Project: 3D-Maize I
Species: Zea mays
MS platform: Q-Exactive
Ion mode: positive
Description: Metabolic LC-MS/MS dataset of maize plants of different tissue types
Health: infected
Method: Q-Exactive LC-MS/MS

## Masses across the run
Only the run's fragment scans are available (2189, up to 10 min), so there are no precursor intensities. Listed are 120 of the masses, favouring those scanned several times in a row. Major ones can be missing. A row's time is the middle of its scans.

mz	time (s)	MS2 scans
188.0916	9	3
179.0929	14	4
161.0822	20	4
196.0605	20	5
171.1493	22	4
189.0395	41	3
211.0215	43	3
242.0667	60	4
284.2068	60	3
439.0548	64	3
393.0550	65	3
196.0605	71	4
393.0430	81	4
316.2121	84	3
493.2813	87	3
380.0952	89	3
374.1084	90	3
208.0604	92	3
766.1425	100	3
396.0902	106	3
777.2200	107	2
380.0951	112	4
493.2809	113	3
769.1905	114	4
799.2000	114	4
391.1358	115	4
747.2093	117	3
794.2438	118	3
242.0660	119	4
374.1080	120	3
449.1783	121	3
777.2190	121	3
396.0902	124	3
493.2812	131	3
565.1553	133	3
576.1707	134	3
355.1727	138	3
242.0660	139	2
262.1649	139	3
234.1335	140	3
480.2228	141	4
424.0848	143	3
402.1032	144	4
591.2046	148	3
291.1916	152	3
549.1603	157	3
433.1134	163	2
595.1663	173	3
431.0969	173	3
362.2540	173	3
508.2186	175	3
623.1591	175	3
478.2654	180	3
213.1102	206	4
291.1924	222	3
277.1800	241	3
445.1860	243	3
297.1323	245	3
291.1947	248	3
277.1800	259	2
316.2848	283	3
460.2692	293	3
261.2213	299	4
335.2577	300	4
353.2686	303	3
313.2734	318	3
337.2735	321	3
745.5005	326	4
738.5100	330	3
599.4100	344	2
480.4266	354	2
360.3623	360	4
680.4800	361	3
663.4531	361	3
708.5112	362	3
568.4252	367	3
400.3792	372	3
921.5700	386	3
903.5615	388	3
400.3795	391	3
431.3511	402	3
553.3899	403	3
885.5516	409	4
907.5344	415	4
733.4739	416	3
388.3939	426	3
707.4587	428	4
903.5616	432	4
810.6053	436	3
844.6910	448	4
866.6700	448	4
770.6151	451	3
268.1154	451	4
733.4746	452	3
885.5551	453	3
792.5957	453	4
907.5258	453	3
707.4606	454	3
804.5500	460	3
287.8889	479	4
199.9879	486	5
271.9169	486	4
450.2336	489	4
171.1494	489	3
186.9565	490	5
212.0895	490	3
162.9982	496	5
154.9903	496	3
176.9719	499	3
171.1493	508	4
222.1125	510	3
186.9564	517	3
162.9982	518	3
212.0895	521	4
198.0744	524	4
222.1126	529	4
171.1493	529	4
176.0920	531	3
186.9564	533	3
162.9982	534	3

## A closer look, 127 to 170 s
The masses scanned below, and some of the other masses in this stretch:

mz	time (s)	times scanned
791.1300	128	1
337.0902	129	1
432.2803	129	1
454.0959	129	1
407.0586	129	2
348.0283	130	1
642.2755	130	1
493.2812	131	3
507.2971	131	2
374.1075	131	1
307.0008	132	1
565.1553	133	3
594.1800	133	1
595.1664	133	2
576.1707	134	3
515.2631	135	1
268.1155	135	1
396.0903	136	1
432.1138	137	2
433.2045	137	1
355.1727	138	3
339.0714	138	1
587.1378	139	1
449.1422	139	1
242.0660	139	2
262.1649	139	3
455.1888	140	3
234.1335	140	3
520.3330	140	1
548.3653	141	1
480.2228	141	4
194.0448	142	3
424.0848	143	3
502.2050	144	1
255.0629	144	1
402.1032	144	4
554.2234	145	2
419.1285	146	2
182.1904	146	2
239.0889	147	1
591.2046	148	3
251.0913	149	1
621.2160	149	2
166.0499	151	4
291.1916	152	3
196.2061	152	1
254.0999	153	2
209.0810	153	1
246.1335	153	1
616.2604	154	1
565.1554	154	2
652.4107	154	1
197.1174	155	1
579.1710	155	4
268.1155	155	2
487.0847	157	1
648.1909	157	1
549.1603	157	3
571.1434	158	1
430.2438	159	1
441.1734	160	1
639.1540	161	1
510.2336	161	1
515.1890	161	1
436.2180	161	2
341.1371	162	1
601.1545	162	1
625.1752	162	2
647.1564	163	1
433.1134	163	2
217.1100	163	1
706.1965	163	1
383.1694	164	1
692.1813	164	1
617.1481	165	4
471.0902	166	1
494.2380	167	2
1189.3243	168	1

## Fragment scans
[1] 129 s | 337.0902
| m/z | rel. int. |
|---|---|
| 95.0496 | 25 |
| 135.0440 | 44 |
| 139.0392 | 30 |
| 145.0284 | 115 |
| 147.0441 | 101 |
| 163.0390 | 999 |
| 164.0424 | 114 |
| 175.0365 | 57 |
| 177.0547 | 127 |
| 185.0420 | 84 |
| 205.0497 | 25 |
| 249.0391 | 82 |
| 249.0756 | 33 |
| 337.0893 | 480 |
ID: Precursor ion composition C16H17O8+; no structure assigned.
Peak assignments: m/z 135.0440 C8H7O2+; m/z 145.0284 C9H5O2+; m/z 147.0441 C9H7O2+; m/z 163.0390 C9H7O3+; m/z 177.0547 C10H9O3+; m/z 249.0391 C12H9O6+ (C4H8O2 lost); m/z 337.0893 C16H17O8+ precursor

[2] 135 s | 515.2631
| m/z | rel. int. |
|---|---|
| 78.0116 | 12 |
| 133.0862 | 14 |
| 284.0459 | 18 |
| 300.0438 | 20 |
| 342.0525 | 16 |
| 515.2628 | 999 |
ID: The ion is C28H36N4NaO4+. Another ion of the same compound would help confirm this.

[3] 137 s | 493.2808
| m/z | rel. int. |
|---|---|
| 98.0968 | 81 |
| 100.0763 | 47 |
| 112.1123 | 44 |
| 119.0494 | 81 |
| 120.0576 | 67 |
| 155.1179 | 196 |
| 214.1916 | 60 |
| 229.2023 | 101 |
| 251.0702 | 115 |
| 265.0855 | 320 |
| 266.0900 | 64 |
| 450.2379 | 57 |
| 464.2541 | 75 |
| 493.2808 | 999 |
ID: [M+H]+ of C28H36N4O4; a weak lead is O=C1C2c3cc(ccc3OC2c2ccc(O)cc2)C2CC(O)=NCCCN1CCCCNCCCN2 or something close to it. Estimated probability 0.52.
Peak assignments: m/z 98.0968 C6H12N+; m/z 100.0763 C5H10NO+; m/z 112.1123 C7H14N+; m/z 119.0494 C8H7O+; m/z 120.0576 C8H8O+•; m/z 155.1179 C8H15N2O+; m/z 214.1916 C11H24N3O+; m/z 229.2023 C11H25N4O+; m/z 251.0702 C16H11O3+; m/z 450.2379 C26H32N3O4+ (C2H5N lost); m/z 464.2541 C27H34N3O4+ (CH3N lost); m/z 493.2808 C28H37N4O4+ precursor
Ranked candidates for C28H36N4O4 [M+H]+: O=C1C2c3cc(ccc3OC2c2ccc(O)cc2)C2CC(O)=NCCCN1CCCCNCCCN2 0.35; O=C1CC2NCCCNCCCCN(CCCN1)C(=O)C=Cc1ccc(O)c(c1)Oc1ccc2cc1 0.12; O=C1CC2NCCCNCCCCN(CCCN1)C(=O)C1c3c(cccc32)OC1c1ccc(O)cc1 0.11; O=C1CC2NCCCCNCCCN(CCCN1)C(=O)C1c3cc2ccc3OC1c1ccc(O)cc1 0.06; something else 0.36

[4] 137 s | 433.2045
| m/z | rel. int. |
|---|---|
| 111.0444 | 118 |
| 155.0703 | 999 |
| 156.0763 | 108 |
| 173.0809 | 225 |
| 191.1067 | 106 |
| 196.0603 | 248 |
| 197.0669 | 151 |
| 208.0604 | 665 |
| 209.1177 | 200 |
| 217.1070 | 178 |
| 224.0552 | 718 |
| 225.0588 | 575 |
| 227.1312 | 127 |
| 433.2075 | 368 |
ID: Best ion formula, uncertain: C20H33O10+. A better scan would help confirm this.

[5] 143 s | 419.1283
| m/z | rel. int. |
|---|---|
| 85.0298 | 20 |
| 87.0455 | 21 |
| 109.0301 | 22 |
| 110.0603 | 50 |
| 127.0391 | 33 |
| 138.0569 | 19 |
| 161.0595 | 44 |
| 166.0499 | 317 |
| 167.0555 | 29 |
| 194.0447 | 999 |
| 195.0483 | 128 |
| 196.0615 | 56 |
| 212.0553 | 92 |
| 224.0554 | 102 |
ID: Best ion formula, uncertain: C16H23N2O11+. Estimated probability 0.62.
Peak assignments: m/z 110.0603 C6H8NO+; m/z 161.0595 C10H9O2+; m/z 166.0499 C8H8NO3+; m/z 194.0447 C9H8NO4+; m/z 196.0615 C9H10NO4+; m/z 212.0553 C9H10NO5+; m/z 224.0554 C10H10NO5+

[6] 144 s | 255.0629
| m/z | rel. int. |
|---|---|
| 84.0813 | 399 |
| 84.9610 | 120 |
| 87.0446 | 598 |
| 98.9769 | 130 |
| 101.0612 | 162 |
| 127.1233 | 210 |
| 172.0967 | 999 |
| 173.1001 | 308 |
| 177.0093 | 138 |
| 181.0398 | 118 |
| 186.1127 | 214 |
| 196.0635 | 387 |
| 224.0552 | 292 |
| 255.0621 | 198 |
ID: Small ions: 87.0446 C4H7O2+, 84.0813 C5H10N+.

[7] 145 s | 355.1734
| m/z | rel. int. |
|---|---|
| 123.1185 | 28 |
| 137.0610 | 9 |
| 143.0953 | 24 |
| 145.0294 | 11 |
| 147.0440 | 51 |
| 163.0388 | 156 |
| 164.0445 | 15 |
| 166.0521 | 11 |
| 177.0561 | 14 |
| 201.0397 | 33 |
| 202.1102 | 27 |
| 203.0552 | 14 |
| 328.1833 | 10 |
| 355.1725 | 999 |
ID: Likely formula C16H28O7 ([M+Na]+, ion C16H28NaO7+). A better scan would help confirm this. Estimated probability 0.92.
Peak assignments: m/z 137.0610 C8H9O2+; m/z 145.0294 C9H5O2+; m/z 147.0440 C9H7O2+; m/z 163.0388 C9H7O3+; m/z 201.0397 C8H9O6+; m/z 203.0552 C8H11O6+; m/z 355.1725 C16H28NaO7+ precursor

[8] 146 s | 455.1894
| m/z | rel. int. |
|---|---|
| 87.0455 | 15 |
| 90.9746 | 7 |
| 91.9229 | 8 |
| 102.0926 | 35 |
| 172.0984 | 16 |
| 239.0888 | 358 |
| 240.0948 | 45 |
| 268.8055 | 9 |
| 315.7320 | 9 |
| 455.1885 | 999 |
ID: Tentatively Lactone G (AA-DEG), O=C1CCCCC(=O)OCCOCCO1 (C10H16O5, [2M+Na]+). Another ion of the same compound would help confirm this. Estimated probability 0.58.
Peak assignments: m/z 239.0888 C10H16NaO5+; m/z 455.1885 C20H32NaO10+ precursor

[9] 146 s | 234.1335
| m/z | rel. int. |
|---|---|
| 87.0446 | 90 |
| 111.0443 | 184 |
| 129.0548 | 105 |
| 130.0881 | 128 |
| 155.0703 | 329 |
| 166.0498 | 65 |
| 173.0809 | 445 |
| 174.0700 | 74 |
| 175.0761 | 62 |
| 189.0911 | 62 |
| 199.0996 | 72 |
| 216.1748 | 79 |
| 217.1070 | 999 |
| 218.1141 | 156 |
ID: [M+NH4]+ of C10H16O5; a weak lead is Lactone G (AA-DEG), O=C1CCCCC(=O)OCCOCCO1 or something close to it. A better scan would help confirm this. Estimated probability 0.51.
Peak assignments: m/z 87.0446 C4H7O2+; m/z 111.0443 C6H7O2+; m/z 129.0548 C6H9O3+; m/z 155.0703 C8H11O3+; m/z 173.0809 C8H13O4+ (C2H7NO lost); m/z 217.1070 C10H17O5+ (NH3 lost)
Ranked candidates for C10H16O5 [M+NH4]+: Lactone G (AA-DEG), O=C1CCCCC(=O)OCCOCCO1 0.27; 9,10-dimethyl-1,4,7-trioxacycloundecane-8,11-dione, CC1C(=O)OCCOCCOC(=O)C1C 0.03; something else 0.70

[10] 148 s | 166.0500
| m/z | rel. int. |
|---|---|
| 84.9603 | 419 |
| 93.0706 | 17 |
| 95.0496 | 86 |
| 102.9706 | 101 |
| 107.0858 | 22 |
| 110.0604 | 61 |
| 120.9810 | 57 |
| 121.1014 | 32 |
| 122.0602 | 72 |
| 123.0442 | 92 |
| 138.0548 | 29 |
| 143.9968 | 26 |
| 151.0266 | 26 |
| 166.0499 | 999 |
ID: The ion is C8H8NO3+. May be an in-source fragment.

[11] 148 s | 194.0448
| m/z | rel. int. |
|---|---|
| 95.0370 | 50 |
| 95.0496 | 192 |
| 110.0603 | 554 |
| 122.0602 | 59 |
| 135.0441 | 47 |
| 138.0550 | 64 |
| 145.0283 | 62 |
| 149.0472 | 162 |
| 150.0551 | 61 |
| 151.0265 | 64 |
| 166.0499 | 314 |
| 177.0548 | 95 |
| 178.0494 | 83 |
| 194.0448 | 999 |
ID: The ion is C9H8NO4+. Estimated probability 1.00.
Peak assignments: m/z 95.0496 C6H7O+ (C3HNO3 lost); m/z 110.0603 C6H8NO+ (C3O3 lost); m/z 122.0602 C7H8NO+ (C2O3 lost); m/z 135.0441 C8H7O2+ (CHNO2 lost); m/z 138.0550 C7H8NO2+ (C2O2 lost); m/z 149.0472 C8H7NO2+•; m/z 150.0551 C8H8NO2+ (CO2 lost); m/z 151.0265 C7H5NO3+•; m/z 166.0499 C8H8NO3+ (CO lost); m/z 194.0448 C9H8NO4+ precursor

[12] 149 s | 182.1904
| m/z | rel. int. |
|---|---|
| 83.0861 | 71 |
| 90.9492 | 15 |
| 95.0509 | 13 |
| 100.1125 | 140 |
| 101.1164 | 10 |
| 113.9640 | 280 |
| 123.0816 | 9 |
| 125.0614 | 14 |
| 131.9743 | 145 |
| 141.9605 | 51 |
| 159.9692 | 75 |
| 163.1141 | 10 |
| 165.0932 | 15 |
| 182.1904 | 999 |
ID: The ion is C12H24N+.

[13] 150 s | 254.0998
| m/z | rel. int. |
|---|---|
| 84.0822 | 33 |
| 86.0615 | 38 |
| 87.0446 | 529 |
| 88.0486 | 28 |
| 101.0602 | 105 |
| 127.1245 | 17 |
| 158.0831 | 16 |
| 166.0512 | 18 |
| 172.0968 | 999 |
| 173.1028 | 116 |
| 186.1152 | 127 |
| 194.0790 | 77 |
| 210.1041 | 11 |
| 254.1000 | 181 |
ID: Tentatively 2-[acetyl(2-acetyloxyethyl)amino]ethyl acetate, CC(=O)OCCN(CCOC(C)=O)C(C)=O (C10H17NO5, [M+Na]+). Estimated probability 0.65.
Peak assignments: m/z 87.0446 C4H7O2+; m/z 101.0602 C5H9O2+; m/z 172.0968 C8H14NO3+ (C2H3NaO2 lost); m/z 194.0790 C8H13NNaO3+ (C2H4O2 lost); m/z 254.1000 C10H17NNaO5+ precursor
Ranked candidates for C10H17NO5 [M+Na]+: 2-[acetyl(2-acetyloxyethyl)amino]ethyl acetate, CC(=O)OCCN(CCOC(C)=O)C(C)=O 0.65; something else 0.35

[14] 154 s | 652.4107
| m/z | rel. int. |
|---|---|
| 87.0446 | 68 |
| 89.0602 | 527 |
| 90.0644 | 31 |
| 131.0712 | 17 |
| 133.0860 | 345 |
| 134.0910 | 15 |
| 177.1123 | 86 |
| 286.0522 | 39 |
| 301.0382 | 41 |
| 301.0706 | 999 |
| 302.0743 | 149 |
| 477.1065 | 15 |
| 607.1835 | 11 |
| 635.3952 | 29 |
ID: The ion is C28H62NO15+.

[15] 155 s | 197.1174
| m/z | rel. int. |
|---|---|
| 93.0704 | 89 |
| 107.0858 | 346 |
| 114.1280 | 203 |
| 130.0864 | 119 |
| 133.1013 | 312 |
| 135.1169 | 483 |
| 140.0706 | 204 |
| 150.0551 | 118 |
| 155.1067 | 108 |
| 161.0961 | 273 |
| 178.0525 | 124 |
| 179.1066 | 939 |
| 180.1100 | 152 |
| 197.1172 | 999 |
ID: [M+H]+ of C11H16O3, probably Loliolide, CC1(C)CC(O)CC2(C)OC(=O)C=C12. Estimated probability 0.81.
Peak assignments: m/z 93.0704 C7H9+; m/z 107.0858 C8H11+ (C3H6O3 lost); m/z 133.1013 C10H13+ (CH2O2 + H2O lost); m/z 135.1169 C10H15+ (CH2O3 lost); m/z 155.1067 C9H15O2+ (C2H2O lost); m/z 161.0961 C11H13O+ (2 H2O lost); m/z 179.1066 C11H15O2+ (H2O lost); m/z 197.1172 C11H17O3+ precursor
Ranked candidates for C11H16O3 [M+H]+: Loliolide, CC1(C)CC(O)CC2(C)OC(=O)C=C12 0.81; something else 0.19

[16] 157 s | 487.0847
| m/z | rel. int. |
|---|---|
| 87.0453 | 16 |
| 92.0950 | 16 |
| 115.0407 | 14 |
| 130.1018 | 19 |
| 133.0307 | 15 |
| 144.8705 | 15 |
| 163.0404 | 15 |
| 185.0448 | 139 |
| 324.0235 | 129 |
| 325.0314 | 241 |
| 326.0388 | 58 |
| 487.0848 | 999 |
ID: [M+Na]+ of C21H20O12; a weak lead is Hyperoside, O=c1c(OC2OC(CO)C(O)C(O)C2O)c(-c2ccc(O)c(O)c2)oc2cc(O)cc(O)c12 or something close to it. Estimated probability 0.63.
Peak assignments: m/z 185.0448 C8H9O5+; m/z 324.0235 C15H9NaO7+•; m/z 325.0314 C15H10NaO7+; m/z 487.0848 C21H20NaO12+ precursor

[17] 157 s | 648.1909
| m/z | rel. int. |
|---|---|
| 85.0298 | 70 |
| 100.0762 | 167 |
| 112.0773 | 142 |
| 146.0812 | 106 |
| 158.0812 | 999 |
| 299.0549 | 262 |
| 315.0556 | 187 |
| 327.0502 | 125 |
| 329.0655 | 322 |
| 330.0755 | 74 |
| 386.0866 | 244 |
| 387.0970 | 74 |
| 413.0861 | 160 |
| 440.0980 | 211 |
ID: Small ions: 146.0812 C6H12NO3+, 100.0762 C5H10NO+. Tentative formulas, best first: C30H34NO15+ 0.29.

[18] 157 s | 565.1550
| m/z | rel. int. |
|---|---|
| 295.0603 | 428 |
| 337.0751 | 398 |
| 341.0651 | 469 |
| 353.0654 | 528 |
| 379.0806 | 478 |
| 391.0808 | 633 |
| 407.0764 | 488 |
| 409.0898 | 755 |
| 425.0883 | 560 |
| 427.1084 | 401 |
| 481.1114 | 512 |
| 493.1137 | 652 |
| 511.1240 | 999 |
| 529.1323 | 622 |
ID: Likely O=c1cc(-c2ccc(O)cc2)oc2c(C3OC(CO)C(O)C(O)C3O)c(O)c(C3OC(CO)C(O)C3O)c(O)c12 or a close isomer (C26H28O14, [M+H]+). Estimated probability 0.81.
Peak assignments: m/z 295.0603 C17H11O5+; m/z 341.0651 C18H13O7+; m/z 353.0654 C19H13O7+; m/z 427.1084 C15H23O14+; m/z 493.1137 C26H21O10+; m/z 511.1240 C26H23O11+ (3 H2O lost)

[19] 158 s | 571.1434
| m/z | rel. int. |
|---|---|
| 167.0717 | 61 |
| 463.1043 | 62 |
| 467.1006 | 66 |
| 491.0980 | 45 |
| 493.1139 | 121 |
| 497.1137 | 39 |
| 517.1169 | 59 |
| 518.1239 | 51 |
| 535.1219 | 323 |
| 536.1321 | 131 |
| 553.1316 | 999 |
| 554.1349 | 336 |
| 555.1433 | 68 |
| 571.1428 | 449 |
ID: [M+Na]+ of C26H28O13; a weak lead is Chrysin 6-C-glucoside 8-C-arabinoside, O=c1cc(-c2ccccc2)oc2c(C3OCC(O)C(O)C3O)c(O)c(C3OC(CO)C(O)C(O)C3O)c(O)c12 or something close to it. Estimated probability 0.60. Likely class: Flavonoids.
Peak assignments: m/z 167.0717 C9H11O3+; m/z 463.1043 C25H19O9+; m/z 467.1006 C24H19O10+; m/z 553.1316 C26H26NaO12+ (H2O lost); m/z 571.1428 C26H28NaO13+ precursor

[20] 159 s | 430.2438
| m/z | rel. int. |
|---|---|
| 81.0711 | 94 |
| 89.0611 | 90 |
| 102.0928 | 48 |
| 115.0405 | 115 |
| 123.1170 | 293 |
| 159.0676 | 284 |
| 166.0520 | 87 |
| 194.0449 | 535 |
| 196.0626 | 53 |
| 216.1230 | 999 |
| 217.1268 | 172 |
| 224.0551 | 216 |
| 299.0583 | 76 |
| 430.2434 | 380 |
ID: [M+H]+ of C21H35NO8, probably COC(=O)CCC(=O)OCCN1C(C)(C)CC(OC(=O)CCC(=O)OC)CC1(C)C. Estimated probability 0.74.
Peak assignments: m/z 123.1170 C9H15+; m/z 159.0676 C10H9NO+•; m/z 194.0449 C9H8NO4+; m/z 216.1230 C10H18NO4+; m/z 224.0551 C10H10NO5+; m/z 430.2434 C21H36NO8+ precursor
Ranked candidates for C21H35NO8 [M+H]+: COC(=O)CCC(=O)OCCN1C(C)(C)CC(OC(=O)CCC(=O)OC)CC1(C)C 0.74; something else 0.26

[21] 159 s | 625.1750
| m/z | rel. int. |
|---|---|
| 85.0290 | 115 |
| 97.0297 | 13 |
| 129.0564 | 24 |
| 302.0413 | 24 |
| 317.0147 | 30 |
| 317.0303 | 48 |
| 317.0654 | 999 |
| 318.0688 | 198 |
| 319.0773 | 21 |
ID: [M+H]+ of isorhamnetin-3-O-rutinoside (C28H32O16); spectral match. COc1cc(-c2oc3cc(O)cc(O)c3c(=O)c2OC2OC(COC3OC(C)C(O)C(O)C3O)C(O)C(O)C2O)ccc1O Ambiguous: Isorhamnetin 3-O-neohesperidoside (COc1cc(-c2oc3cc(O)cc(O)c3c(=O)c2OC2OC(CO)C(O)C(O)C2OC2OC(C)C(O)C(O)C2O)ccc1O) fits too.
Peak assignments: m/z 85.0290 C4H5O2+; m/z 317.0654 C16H13O7+

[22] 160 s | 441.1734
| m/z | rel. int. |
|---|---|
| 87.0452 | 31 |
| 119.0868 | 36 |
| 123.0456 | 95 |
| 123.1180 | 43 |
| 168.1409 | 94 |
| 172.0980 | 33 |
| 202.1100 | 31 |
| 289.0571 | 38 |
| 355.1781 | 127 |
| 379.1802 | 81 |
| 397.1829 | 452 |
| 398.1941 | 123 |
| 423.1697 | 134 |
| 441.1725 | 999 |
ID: The ion is C19H30NaO10+. A better scan would help confirm this.

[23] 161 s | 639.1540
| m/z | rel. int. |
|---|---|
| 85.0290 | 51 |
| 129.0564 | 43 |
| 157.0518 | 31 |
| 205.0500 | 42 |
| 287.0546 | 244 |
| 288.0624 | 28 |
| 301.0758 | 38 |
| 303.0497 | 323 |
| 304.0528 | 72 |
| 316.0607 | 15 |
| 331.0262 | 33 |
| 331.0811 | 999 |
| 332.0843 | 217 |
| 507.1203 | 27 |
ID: Best ion formula, uncertain: C28H31O17+. A better scan would help confirm this. Estimated probability 0.86.
Peak assignments: m/z 85.0290 C4H5O2+; m/z 205.0500 C11H9O4+; m/z 287.0546 C15H11O6+; m/z 303.0497 C15H11O7+; m/z 331.0811 C17H15O7+

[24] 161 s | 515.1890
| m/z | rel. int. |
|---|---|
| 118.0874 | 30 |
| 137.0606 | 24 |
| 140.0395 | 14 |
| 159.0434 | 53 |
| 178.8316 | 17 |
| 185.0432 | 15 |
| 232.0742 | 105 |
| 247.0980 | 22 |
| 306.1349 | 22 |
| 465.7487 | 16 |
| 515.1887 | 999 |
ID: Best ion formula, uncertain: C25H32NaO10+. A better scan would help confirm this. Estimated probability 0.82.
Peak assignments: m/z 137.0606 C8H9O2+; m/z 185.0432 C6H10NaO5+; m/z 232.0742 C13H12O4+•; m/z 247.0980 C14H15O4+; m/z 515.1887 C25H32NaO10+ precursor

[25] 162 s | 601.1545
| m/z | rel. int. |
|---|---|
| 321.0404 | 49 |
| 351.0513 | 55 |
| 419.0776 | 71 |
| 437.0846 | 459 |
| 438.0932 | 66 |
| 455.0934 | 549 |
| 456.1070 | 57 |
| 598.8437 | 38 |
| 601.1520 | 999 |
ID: The ion is C27H30NaO14+. Estimated probability 0.96.
Peak assignments: m/z 351.0513 C19H11O7+; m/z 437.0846 C21H18NaO9+; m/z 438.0932 C21H19NaO9+•; m/z 456.1070 C23H20O10+•; m/z 601.1520 C27H30NaO14+ precursor

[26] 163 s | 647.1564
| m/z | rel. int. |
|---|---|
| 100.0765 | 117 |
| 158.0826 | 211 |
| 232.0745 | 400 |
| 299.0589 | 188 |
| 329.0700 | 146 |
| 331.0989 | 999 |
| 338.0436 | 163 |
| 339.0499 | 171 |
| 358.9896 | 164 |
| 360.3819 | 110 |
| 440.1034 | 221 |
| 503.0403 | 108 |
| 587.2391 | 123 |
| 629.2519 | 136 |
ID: Comes out with scan 21, and together they fit one molecule, C28H32O16, as [M+H]+ there and [M+Na]+ here. Likely isorhamnetin-3-O-rutinoside, COc1cc(-c2oc3cc(O)cc(O)c3c(=O)c2OC2OC(COC3OC(C)C(O)C(O)C3O)C(O)C(O)C2O)ccc1O or a close isomer (C28H32O16, [M+Na]+). Estimated probability 0.80.
Peak assignments: m/z 232.0745 C13H12O4+•; m/z 299.0589 C7H16NaO11+; m/z 329.0700 C8H18NaO12+; m/z 331.0989 C21H15O4+; m/z 338.0436 C18H10O7+•; m/z 358.9896 C12H7O13+

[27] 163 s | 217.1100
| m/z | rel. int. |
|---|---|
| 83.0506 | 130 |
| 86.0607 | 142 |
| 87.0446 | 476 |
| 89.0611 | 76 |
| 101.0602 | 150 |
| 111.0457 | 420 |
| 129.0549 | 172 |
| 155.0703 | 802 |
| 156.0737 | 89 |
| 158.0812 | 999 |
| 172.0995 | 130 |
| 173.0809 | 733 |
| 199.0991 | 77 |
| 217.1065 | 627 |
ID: Small ions: 86.0607 C4H8NO+.

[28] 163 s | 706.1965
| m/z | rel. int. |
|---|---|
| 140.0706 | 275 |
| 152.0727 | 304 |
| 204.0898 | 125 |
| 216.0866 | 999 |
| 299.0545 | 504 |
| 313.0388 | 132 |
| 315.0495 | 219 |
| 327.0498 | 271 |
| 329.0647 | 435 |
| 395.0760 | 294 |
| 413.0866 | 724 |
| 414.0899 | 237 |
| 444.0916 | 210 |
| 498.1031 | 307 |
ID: Best ion formula, uncertain: C32H36NO17+. Estimated probability 0.56.
Peak assignments: m/z 140.0706 C7H10NO2+; m/z 216.0866 C9H14NO5+; m/z 299.0545 C16H11O6+; m/z 315.0495 C16H11O7+; m/z 327.0498 C17H11O7+; m/z 395.0760 C21H15O8+; m/z 413.0866 C21H17O9+; m/z 498.1031 C24H20NO11+

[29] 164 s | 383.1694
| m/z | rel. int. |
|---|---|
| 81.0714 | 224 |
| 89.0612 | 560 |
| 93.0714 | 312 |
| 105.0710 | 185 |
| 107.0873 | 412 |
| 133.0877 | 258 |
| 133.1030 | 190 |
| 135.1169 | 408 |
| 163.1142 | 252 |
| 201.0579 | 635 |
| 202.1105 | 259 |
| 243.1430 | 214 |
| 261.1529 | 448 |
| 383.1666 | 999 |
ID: Best ion formula, uncertain: C17H28NaO8+. A better scan would help confirm this.

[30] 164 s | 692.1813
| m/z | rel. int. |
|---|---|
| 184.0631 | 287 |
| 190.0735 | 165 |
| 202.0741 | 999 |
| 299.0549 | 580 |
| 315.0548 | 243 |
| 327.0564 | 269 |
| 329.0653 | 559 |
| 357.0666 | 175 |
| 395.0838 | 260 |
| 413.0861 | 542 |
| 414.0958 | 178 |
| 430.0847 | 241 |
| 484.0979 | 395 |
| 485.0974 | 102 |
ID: Best ion formula, uncertain: C31H34NO17+. Estimated probability 0.81.
Peak assignments: m/z 299.0549 C16H11O6+; m/z 327.0564 C10H15O12+; m/z 329.0653 C17H13O7+; m/z 357.0666 C11H17O13+; m/z 395.0838 C14H19O13+; m/z 413.0861 C21H17O9+; m/z 414.0958 C21H18O9+•; m/z 430.0847 C13H20NO15+; m/z 485.0974 C23H19NO11+•

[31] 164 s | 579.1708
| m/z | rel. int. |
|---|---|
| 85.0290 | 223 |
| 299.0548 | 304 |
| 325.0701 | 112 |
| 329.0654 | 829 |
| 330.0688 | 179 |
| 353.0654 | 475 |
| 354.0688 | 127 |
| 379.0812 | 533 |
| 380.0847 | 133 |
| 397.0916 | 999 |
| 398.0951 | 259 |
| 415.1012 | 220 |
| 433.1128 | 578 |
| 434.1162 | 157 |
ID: [M+H]+ of C27H30O14; a weak lead is CC1OC(OC2C(c3c(O)cc4oc(-c5ccc(O)c(O)c5)cc(=O)c4c3O)OC(C)C(O)C2O)C(O)C(O)C1O or something close to it. Estimated probability 0.51.
Peak assignments: m/z 85.0290 C4H5O2+; m/z 299.0548 C16H11O6+; m/z 325.0701 C18H13O6+; m/z 329.0654 C17H13O7+; m/z 353.0654 C19H13O7+; m/z 397.0916 C21H17O8+; m/z 433.1128 C21H21O10+
Ranked candidates for C27H30O14 [M+H]+: CC1OC(OC2C(c3c(O)cc4oc(-c5ccc(O)c(O)c5)cc(=O)c4c3O)OC(C)C(O)C2O)C(O)C(O)C1O 0.10; something else 0.90

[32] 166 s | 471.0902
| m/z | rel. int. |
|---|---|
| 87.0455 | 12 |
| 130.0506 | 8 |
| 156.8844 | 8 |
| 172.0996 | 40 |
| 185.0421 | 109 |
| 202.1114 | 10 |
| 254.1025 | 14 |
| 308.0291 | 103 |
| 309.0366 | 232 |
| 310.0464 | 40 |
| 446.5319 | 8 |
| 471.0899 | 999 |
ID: Likely Kaempferol-3-O-glucoside, O=c1c(OC2OC(CO)C(O)C(O)C2O)c(-c2ccc(O)cc2)oc2cc(O)cc(O)c12 or a close isomer (C21H20O11, [M+Na]+). Estimated probability 0.81.
Peak assignments: m/z 185.0421 C6H10NaO5+; m/z 308.0291 C15H9NaO6+•; m/z 309.0366 C15H10NaO6+; m/z 310.0464 C15H11NaO6+•; m/z 471.0899 C21H20NaO11+ precursor

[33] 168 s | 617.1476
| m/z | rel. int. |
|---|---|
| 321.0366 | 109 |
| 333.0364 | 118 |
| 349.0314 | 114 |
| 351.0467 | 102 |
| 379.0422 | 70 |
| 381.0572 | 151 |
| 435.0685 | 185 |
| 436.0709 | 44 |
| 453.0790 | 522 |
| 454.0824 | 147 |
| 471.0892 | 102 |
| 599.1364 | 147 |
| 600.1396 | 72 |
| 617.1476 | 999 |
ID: Likely 2''-O-rhamnosylisoorietin, CC1OC(OC2C(c3c(O)cc4oc(-c5ccc(O)c(O)c5)cc(=O)c4c3O)OC(CO)C(O)C2O)C(O)C(O)C1O or a close isomer (C27H30O15, [M+Na]+). Estimated probability 0.85.
Peak assignments: m/z 321.0366 C16H10NaO6+; m/z 333.0364 C17H10NaO6+; m/z 349.0314 C17H10NaO7+; m/z 379.0422 C18H12NaO8+; m/z 435.0685 C21H16NaO9+; m/z 453.0790 C21H18NaO10+; m/z 471.0892 C21H20NaO11+; m/z 599.1364 C27H28NaO14+ (H2O lost); m/z 617.1476 C27H30NaO15+ precursor
Ranked candidates for C27H30O15 [M+Na]+: 2''-O-rhamnosylisoorietin, CC1OC(OC2C(c3c(O)cc4oc(-c5ccc(O)c(O)c5)cc(=O)c4c3O)OC(CO)C(O)C2O)C(O)C(O)C1O 0.33; Orientin 2''-O-rhamnoside, CC1OC(OC2C(c3c(O)cc(O)c4c(=O)cc(-c5ccc(O)c(O)c5)oc34)OC(CO)C(O)C2O)C(O)C(O)C1O 0.04; something else 0.63

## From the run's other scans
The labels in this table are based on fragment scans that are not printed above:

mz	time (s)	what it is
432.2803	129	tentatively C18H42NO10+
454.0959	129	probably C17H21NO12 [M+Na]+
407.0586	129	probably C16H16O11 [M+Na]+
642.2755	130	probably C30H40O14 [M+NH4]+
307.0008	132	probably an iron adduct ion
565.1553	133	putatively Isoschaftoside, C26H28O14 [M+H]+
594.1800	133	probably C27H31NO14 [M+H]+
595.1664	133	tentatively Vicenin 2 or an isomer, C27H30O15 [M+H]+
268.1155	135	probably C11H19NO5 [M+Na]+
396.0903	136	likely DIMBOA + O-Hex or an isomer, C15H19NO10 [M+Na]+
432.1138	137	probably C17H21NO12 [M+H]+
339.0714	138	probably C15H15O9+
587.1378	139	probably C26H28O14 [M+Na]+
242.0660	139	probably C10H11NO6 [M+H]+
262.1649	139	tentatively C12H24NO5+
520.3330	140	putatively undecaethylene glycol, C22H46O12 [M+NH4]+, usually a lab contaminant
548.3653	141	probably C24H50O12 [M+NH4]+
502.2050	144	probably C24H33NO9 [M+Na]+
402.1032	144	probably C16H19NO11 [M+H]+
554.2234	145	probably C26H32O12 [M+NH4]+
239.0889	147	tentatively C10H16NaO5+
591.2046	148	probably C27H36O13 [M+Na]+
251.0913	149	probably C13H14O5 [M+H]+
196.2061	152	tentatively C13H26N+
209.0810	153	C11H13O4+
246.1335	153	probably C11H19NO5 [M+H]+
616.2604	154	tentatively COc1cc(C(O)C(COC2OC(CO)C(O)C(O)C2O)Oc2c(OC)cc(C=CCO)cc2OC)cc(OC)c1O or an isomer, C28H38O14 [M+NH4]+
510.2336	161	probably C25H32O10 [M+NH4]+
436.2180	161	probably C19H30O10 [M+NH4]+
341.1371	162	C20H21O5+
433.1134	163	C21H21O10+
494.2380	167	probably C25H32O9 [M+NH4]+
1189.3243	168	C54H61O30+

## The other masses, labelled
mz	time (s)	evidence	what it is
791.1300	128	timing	probably [2M+Na]+ of the molecule that gives 407.0586 (C16H16O11)
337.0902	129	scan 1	C16H17O8+
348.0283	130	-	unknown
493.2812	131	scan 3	tentatively O=C1C2c3cc(ccc3OC2c2ccc(O)cc2)C2CC(O)=NCCCN1CCCCNCCCN2 or an isomer, C28H36N4O4 [M+H]+
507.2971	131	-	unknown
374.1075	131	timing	probably [M+H]+ of the molecule that gives 396.0903 (likely DIMBOA + O-Hex or an isomer)
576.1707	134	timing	probably [M+H-H2O]+ of the molecule that gives 594.1800 (C27H31NO14)
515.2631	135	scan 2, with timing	probably [M+Na]+ of the molecule that gives 493.2812 (C28H36N4O4)
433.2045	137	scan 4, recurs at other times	tentatively C20H33O10+ (perhaps background, or a peak's tail)
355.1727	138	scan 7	probably C16H28O7 [M+Na]+
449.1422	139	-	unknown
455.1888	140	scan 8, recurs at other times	tentatively Lactone G (AA-DEG), C10H16O5 [2M+Na]+, usually a lab contaminant (perhaps background, or a peak's tail)
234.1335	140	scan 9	tentatively Lactone G (AA-DEG) or an isomer, C10H16O5 [M+NH4]+, usually a lab contaminant
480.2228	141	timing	probably [M+H]+ of the molecule that gives 502.2050 (C24H33NO9)
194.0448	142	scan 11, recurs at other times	C9H8NO4+ (perhaps background, or a peak's tail)
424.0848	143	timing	probably [M+Na]+ of the molecule that gives 402.1032 (C16H19NO11)
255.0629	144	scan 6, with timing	probably [M+K]+ of the molecule that gives 234.1335 (tentatively Lactone G (AA-DEG) or an isomer), usually a lab contaminant
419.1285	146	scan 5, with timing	probably [M+NH4]+ of the molecule that gives 402.1032 (C16H19NO11)
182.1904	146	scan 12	probably C12H24N+
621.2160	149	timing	probably [M+Na]+ of the molecule that gives 616.2604 (C28H38O14)
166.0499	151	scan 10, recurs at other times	probably C8H8NO3+ (perhaps background, or a peak's tail)
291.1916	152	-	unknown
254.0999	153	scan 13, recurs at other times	tentatively 2-[acetyl(2-acetyloxyethyl)amino]ethyl acetate, C10H17NO5 [M+Na]+, usually a lab contaminant (perhaps background, or a peak's tail)
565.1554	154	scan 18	likely O=c1cc(-c2ccc(O)cc2)oc2c(C3OC(CO)C(O)C(O)C3O)c(O)c(C3OC(CO)C(O)C3O)c(O)c12 or an isomer, C26H28O14 [M+H]+
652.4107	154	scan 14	probably C28H62NO15+
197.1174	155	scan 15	likely Loliolide, C11H16O3 [M+H]+
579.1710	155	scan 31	tentatively CC1OC(OC2C(c3c(O)cc4oc(-c5ccc(O)c(O)c5)cc(=O)c4c3O)OC(C)C(O)C2O)C(O)C(O)C1O or an isomer, C27H30O14 [M+H]+
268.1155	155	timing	probably [M+Na]+ of the molecule that gives 246.1335 (C11H19NO5)
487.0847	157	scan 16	tentatively Hyperoside or an isomer, C21H20O12 [M+Na]+
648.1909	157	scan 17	unknown
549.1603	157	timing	probably [M+H]+ of the molecule that gives 571.1434 (tentatively Chrysin 6-C-glucoside 8-C-arabinoside or an isomer)
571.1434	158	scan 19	tentatively Chrysin 6-C-glucoside 8-C-arabinoside or an isomer, C26H28O13 [M+Na]+
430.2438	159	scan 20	likely COC(=O)CCC(=O)OCCN1C(C)(C)CC(OC(=O)CCC(=O)OC)CC1(C)C, C21H35NO8 [M+H]+, usually a lab contaminant
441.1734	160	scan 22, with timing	probably [M+Na]+ of the molecule that gives 436.2180 (C19H30O10)
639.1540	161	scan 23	tentatively C28H31O17+
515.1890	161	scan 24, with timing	probably [M+Na]+ of the molecule that gives 510.2336 (C25H32O10)
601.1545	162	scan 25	C27H30NaO14+
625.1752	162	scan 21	putatively isorhamnetin-3-O-rutinoside or an isomer, C28H32O16 [M+H]+
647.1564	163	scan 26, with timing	probably [M+Na]+ of the molecule that gives 625.1752 (putatively isorhamnetin-3-O-rutinoside or an isomer)
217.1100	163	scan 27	unknown
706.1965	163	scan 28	tentatively C32H36NO17+
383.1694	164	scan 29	tentatively C17H28NaO8+
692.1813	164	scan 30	tentatively C31H34NO17+
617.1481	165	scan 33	likely 2''-O-rhamnosylisoorietin or an isomer, C27H30O15 [M+Na]+
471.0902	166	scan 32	likely Kaempferol-3-O-glucoside or an isomer, C21H20O11 [M+Na]+

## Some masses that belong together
- At 129 s, 2 masses probably come from one molecule, C16H16O11: 407.0586 [M+Na]+ and 791.1300 [2M+Na]+.
- At 131 s, 2 masses probably come from one molecule, tentatively O=C1C2c3cc(ccc3OC2c2ccc(O)cc2)C2CC(O)=NCCCN1CCCCNCCCN2 or an isomer (C28H36N4O4): 493.2812 [M+H]+ and 515.2631 [M+Na]+.
- At 133 s, 2 masses probably come from one molecule, C27H31NO14: 594.1800 [M+H]+ and 576.1707 [M+H-H2O]+.
- At 136 s, 2 masses probably come from one molecule, likely DIMBOA + O-Hex or an isomer (C15H19NO10): 396.0903 [M+Na]+ and 374.1075 [M+H]+.
- At 140 s, 2 masses probably come from one molecule, tentatively Lactone G (AA-DEG) or an isomer (C10H16O5), usually a lab contaminant: 234.1335 [M+NH4]+ and 255.0629 [M+K]+.
- At 144 s, 2 masses probably come from one molecule, C24H33NO9: 502.2050 [M+Na]+ and 480.2228 [M+H]+.
- At 144 s, 3 masses probably come from one molecule, C16H19NO11: 402.1032 [M+H]+, 424.0848 [M+Na]+ and 419.1285 [M+NH4]+.
- At 153 s, 2 masses probably come from one molecule, C11H19NO5: 246.1335 [M+H]+ and 268.1155 [M+Na]+.
- At 154 s, 2 masses probably come from one molecule, tentatively COc1cc(C(O)C(COC2OC(CO)C(O)C(O)C2O)Oc2c(OC)cc(C=CCO)cc2OC)cc(OC)c1O or an isomer (C28H38O14): 616.2604 [M+NH4]+ and 621.2160 [M+Na]+.
- At 158 s, 2 masses probably come from one molecule, tentatively Chrysin 6-C-glucoside 8-C-arabinoside or an isomer (C26H28O13): 571.1434 [M+Na]+ and 549.1603 [M+H]+.
- At 161 s, 2 masses probably come from one molecule, C25H32O10: 510.2336 [M+NH4]+ and 515.1890 [M+Na]+.
- At 161 s, 2 masses probably come from one molecule, C19H30O10: 436.2180 [M+NH4]+ and 441.1734 [M+Na]+.
- At 162 s, 2 masses probably come from one molecule, putatively isorhamnetin-3-O-rutinoside or an isomer (C28H32O16): 625.1752 [M+H]+ and 647.1564 [M+Na]+.